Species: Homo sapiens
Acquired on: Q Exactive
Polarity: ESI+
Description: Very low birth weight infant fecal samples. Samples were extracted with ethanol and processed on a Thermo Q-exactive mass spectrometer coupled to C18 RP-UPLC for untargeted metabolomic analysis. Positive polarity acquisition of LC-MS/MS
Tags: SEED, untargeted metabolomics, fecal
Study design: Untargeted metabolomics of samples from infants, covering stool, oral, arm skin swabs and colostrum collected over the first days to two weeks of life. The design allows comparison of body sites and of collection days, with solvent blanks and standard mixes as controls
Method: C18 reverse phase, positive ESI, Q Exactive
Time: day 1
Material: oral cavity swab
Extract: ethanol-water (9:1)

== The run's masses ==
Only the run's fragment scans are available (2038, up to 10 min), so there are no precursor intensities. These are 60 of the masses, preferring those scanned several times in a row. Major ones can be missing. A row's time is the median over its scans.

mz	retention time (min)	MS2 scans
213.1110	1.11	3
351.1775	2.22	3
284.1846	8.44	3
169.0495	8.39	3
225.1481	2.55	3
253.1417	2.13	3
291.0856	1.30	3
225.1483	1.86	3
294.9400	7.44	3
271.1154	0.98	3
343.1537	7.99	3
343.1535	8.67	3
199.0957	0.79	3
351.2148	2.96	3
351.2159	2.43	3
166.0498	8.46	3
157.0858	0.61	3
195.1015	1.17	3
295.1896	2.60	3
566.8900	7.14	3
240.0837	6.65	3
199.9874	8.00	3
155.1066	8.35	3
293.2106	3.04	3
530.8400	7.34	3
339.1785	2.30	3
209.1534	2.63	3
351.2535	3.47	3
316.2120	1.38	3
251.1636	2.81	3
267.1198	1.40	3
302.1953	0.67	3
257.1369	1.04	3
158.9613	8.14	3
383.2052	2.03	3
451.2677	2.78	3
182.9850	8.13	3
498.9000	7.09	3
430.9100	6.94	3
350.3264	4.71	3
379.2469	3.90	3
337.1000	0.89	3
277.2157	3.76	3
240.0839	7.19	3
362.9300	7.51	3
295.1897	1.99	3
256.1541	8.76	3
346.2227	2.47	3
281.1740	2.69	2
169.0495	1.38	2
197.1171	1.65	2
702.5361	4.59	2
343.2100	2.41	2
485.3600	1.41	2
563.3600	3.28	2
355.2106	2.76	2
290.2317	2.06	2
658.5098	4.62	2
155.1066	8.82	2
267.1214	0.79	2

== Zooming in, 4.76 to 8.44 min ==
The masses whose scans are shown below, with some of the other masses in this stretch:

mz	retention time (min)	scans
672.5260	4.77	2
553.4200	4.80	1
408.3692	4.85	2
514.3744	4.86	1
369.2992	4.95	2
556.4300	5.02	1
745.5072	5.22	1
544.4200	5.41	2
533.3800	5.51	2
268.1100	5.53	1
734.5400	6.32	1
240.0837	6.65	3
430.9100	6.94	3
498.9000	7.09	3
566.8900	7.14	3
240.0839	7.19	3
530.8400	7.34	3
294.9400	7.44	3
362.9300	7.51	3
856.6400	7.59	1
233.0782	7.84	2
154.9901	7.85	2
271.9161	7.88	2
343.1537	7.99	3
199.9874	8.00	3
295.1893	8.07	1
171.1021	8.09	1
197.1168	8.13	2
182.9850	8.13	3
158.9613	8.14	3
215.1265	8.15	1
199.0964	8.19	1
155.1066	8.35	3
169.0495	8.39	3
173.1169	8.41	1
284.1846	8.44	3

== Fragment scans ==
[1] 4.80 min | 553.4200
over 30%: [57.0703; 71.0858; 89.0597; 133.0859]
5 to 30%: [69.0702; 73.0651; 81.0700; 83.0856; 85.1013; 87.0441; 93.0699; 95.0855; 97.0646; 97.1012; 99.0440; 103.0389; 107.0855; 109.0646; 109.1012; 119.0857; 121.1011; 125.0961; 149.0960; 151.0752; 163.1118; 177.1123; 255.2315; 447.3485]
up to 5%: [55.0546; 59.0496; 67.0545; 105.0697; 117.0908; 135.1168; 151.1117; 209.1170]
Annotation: Small ions: 119.0857 C9H11+, 109.1012 C8H13+, 107.0855 C8H11+, 103.0389 C4H7O3+, 97.1012 C7H13+, 95.0855 C7H11+, 93.0699 C7H9+, 89.0597 C4H9O2+, 87.0441 C4H7O2+, 85.1013 C6H13+, 83.0856 C6H11+, 81.0700 C6H9+, 73.0651 C4H9O+, 71.0858 C5H11+, 69.0702 C5H9+, 57.0703 C4H9+. Formula: undetermined. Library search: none.

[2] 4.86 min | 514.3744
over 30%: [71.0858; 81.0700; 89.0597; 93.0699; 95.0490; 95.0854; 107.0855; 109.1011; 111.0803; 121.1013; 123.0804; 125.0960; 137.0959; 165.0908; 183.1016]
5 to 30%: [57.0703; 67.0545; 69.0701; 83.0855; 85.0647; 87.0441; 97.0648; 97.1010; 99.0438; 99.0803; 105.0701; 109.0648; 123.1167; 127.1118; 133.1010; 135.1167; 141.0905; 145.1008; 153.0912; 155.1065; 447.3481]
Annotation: Ion C28H52NO7+, likely [M+NH4]+ of C28H48O7; structure open. Estimated probability 0.80.
Peak formulas, by exact mass:
- 183.1016 C10H15O3+
- 165.0908 C10H13O2+
- 155.1065 C9H15O2+
- 153.0912 C9H13O2+
- 145.1008 C11H13+
- 141.0905 C8H13O2+
- 137.0959 C9H13O+
- 135.1167 C10H15+
- 127.1118 C8H15O+
- 123.1167 C9H15+
- 111.0803 C7H11O+
- 109.1011 C8H13+
- 109.0648 C7H9O+
- 107.0855 C8H11+
- 105.0701 C8H9+
- 99.0803 C6H11O+
- 99.0438 C5H7O2+
- 97.1010 C7H13+
- 97.0648 C6H9O+
- 95.0854 C7H11+
- 95.0490 C6H7O+
- 93.0699 C7H9+
- 87.0441 C4H7O2+
- 85.0647 C5H9O+
- 83.0855 C6H11+
- 81.0700 C6H9+
- 71.0858 C5H11+
- 69.0701 C5H9+
- 67.0545 C5H7+
- 57.0703 C4H9+

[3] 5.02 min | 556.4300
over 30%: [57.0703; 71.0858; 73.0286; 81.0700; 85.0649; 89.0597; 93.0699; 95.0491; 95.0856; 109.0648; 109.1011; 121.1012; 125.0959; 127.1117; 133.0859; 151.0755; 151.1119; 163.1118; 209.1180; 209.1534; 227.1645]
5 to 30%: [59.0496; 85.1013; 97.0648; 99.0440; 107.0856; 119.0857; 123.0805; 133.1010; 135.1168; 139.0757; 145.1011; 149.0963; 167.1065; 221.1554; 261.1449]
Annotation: Small ions: 145.1011 C11H13+, 135.1168 C10H15+, 119.0857 C9H11+, 109.1011 C8H13+, 107.0856 C8H11+, 95.0856 C7H11+, 93.0699 C7H9+, 89.0597 C4H9O2+, 85.1013 C6H13+, 81.0700 C6H9+, 73.0286 C3H5O2+, 71.0858 C5H11+, 59.0496 C3H7O+, 57.0703 C4H9+. Formula: undetermined. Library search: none.

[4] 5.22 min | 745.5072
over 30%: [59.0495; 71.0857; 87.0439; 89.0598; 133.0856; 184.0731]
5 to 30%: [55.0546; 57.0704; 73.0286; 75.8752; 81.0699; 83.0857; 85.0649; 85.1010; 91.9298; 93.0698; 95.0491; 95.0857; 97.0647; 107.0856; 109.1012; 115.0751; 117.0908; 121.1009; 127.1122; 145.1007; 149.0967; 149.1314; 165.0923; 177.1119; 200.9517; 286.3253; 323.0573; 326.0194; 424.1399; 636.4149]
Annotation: Small ions: 145.1007 C11H13+, 127.1122 C8H15O+, 109.1012 C8H13+, 107.0856 C8H11+, 95.0857 C7H11+, 93.0698 C7H9+, 89.0598 C4H9O2+, 87.0439 C4H7O2+, 85.1010 C6H13+, 83.0857 C6H11+, 81.0699 C6H9+, 73.0286 C3H5O2+, 71.0857 C5H11+, 59.0495 C3H7O+, 57.0704 C4H9+, 55.0546 C4H7+. Formula: undetermined. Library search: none.

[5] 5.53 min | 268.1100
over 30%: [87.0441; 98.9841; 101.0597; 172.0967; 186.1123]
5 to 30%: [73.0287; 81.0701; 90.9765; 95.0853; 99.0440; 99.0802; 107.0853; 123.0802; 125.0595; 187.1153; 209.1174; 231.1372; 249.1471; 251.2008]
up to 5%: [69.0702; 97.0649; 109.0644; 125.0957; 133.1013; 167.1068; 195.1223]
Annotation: Small ions: 107.0853 C8H11+, 95.0853 C7H11+, 87.0441 C4H7O2+, 81.0701 C6H9+, 73.0287 C3H5O2+. Formula: undetermined. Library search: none.

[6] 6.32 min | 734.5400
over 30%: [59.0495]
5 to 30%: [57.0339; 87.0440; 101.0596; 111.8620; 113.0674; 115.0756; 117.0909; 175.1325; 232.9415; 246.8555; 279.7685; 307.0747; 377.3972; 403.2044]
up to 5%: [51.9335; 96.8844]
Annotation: Small ions: 115.0756 C6H11O2+, 87.0440 C4H7O2+, 59.0495 C3H7O+, 57.0339 C3H5O+. Formula candidates: C39H76NO11+, score 0.48. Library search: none.

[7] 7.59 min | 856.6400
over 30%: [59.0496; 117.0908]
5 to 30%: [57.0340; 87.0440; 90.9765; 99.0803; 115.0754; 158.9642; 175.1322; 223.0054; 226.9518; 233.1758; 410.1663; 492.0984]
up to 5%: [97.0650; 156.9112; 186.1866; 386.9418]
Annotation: Small ions: 87.0440 C4H7O2+, 59.0496 C3H7O+, 57.0340 C3H5O+. Formula: undetermined. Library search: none.

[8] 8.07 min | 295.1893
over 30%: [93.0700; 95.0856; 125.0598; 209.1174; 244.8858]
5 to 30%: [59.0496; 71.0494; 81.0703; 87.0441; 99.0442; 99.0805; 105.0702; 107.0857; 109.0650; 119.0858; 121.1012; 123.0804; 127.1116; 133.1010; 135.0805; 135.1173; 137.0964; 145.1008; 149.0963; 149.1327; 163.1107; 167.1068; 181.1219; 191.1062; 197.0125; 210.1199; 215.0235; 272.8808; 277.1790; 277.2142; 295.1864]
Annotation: Ion C17H27O4+, likely [M+H]+ of C17H26O4; structure open. Estimated probability 0.85.
Peak formulas, by exact mass:
- 277.1790 C17H25O3+ loss of H2O
- 209.1174 C12H17O3+ loss of C5H10O
- 191.1062 C12H15O2+
- 181.1219 C11H17O2+
- 167.1068 C10H15O2+
- 149.1327 C11H17+
- 145.1008 C11H13+
- 137.0964 C9H13O+
- 135.1173 C10H15+
- 127.1116 C8H15O+
- 125.0598 C7H9O2+
- 119.0858 C9H11+
- 109.0650 C7H9O+
- 107.0857 C8H11+
- 105.0702 C8H9+
- 99.0805 C6H11O+
- 99.0442 C5H7O2+
- 95.0856 C7H11+
- 93.0700 C7H9+
- 87.0441 C4H7O2+
- 81.0703 C6H9+
- 71.0494 C4H7O+
- 59.0496 C3H7O+

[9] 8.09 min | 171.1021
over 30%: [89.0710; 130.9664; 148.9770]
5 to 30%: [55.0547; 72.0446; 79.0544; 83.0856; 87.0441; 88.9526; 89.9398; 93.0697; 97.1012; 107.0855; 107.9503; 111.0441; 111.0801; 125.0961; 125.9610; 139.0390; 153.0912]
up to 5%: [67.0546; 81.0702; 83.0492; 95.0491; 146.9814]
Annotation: Ion C9H15O3+, likely [M+H]+ of C9H14O3; structure open. Some main peaks are unassigned, so the spectrum may be mixed.

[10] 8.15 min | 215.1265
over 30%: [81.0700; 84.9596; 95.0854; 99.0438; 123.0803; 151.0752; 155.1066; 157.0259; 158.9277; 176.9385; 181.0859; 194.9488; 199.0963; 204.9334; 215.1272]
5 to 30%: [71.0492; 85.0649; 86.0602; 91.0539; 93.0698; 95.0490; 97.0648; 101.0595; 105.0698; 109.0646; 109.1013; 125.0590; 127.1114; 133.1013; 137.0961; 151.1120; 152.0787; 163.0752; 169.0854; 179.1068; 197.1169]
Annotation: Tentative composition C11H19O4+. This ion alone may not settle the call. Estimated probability 0.78.
Peak formulas, by exact mass:
- 215.1272 C11H19O4+ precursor
- 199.0963 C10H15O4+ loss of CH4
- 197.1169 C11H17O3+ loss of H2O
- 181.0859 C10H13O3+
- 179.1068 C11H15O2+ loss of 2 H2O
- 169.0854 C9H13O3+ loss of C2H6O
- 163.0752 C10H11O2+
- 155.1066 C9H15O2+ loss of C2H4O2
- 151.1120 C10H15O+ loss of CH2O2 + H2O
- 151.0752 C9H11O2+
- 137.0961 C9H13O+ loss of C2H6O3
- 127.1114 C8H15O+ loss of C3H4O3
- 125.0590 C7H9O2+ loss of C4H10O2
- 109.1013 C8H13+
- 109.0646 C7H9O+
- 105.0698 C8H9+
- 101.0595 C5H9O2+
- 99.0438 C5H7O2+
- 97.0648 C6H9O+
- 95.0854 C7H11+
- 95.0490 C6H7O+
- 93.0698 C7H9+
- 91.0539 C7H7+
- 85.0649 C5H9O+
- 81.0700 C6H9+
- 71.0492 C4H7O+

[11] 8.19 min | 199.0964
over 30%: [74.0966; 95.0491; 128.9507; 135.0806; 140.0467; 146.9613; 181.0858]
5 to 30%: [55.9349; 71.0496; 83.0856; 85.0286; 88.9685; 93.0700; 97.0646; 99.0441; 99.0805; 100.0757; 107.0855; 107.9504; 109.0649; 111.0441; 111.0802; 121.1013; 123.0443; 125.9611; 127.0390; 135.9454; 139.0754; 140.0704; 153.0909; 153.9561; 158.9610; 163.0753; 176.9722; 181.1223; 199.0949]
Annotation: Ion C10H15O4+, likely [M+H]+ of C10H14O4; structure open. Estimated probability 0.92.
Ranked candidates for C10H14O4 [M+H]+:
- 1-(2-methyl-5-oxooxolan-2-yl)pentane-1,4-dione, CC(=O)CCC(=O)C1(C)CCC(=O)O1 (35%)
- 2-(3-carboxy-2-hydroxypropyl)-3-methyl-2-cyclopentenone, CC1=C(CC(O)CC(=O)O)C(=O)CC1 (6%)
- Stagonolide d, CC1OC(=O)CCC(O)C=CC2OC12 (4%)
- not listed (55%)
Peak formulas, by exact mass:
- 199.0949 C10H15O4+ precursor
- 181.0858 C10H13O3+ loss of H2O
- 163.0753 C10H11O2+ loss of 2 H2O
- 153.0909 C9H13O2+ loss of CH2O2
- 140.0467 C7H8O3+•
- 139.0754 C8H11O2+ loss of C2H4O2
- 127.0390 C6H7O3+ loss of C4H8O
- 123.0443 C7H7O2+ loss of C3H8O2
- 111.0802 C7H11O+ loss of C3H4O3
- 111.0441 C6H7O2+ loss of C4H8O2
- 109.0649 C7H9O+ loss of C3H6O3
- 107.0855 C8H11+ loss of C2H4O4
- 99.0805 C6H11O+
- 99.0441 C5H7O2+
- 97.0646 C6H9O+
- 95.0491 C6H7O+
- 93.0700 C7H9+
- 85.0286 C4H5O2+
- 83.0856 C6H11+
- 71.0496 C4H7O+

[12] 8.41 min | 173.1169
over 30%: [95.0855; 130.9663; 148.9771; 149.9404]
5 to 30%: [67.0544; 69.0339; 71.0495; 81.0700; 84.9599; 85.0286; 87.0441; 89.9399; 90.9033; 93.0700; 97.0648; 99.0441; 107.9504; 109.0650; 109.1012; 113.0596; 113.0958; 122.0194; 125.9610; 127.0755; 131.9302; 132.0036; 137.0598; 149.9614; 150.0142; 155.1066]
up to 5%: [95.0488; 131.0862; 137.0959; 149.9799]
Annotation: Tentative composition C9H17O3+. Some main peaks are unassigned, so the spectrum may be mixed.

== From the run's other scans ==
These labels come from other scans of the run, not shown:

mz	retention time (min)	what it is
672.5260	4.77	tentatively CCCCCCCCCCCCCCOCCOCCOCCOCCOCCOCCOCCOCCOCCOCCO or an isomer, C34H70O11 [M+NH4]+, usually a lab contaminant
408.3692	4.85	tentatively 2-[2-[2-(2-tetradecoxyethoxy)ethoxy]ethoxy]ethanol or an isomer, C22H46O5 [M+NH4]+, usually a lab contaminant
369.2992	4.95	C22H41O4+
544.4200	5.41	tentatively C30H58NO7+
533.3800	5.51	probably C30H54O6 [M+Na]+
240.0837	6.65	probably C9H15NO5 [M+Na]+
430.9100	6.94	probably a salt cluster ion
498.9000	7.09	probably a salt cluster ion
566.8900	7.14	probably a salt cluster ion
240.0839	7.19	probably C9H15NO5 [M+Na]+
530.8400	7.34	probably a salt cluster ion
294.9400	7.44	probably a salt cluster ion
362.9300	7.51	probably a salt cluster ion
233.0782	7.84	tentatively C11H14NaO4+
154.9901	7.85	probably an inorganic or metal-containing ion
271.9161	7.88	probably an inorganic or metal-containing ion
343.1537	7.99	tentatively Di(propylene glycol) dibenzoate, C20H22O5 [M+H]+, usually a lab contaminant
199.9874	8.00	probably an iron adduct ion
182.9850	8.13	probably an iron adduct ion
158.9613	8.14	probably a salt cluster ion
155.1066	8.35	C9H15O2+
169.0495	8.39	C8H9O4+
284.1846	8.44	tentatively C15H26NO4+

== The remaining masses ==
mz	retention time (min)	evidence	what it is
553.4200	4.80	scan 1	unlabelled
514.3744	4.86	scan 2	probably C28H48O7 [M+NH4]+
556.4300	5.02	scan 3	unlabelled
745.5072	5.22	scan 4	unlabelled
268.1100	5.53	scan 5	unlabelled
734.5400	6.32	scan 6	unlabelled
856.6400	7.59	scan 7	unlabelled
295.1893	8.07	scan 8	probably C17H26O4 [M+H]+
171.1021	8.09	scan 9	probably C9H14O3 [M+H]+ (the spectrum may be mixed)
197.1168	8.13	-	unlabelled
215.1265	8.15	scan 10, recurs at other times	tentatively C11H19O4+ (perhaps background, or a peak's tail)
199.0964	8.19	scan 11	probably C10H14O4 [M+H]+
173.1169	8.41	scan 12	tentatively C9H17O3+ (the spectrum may be mixed)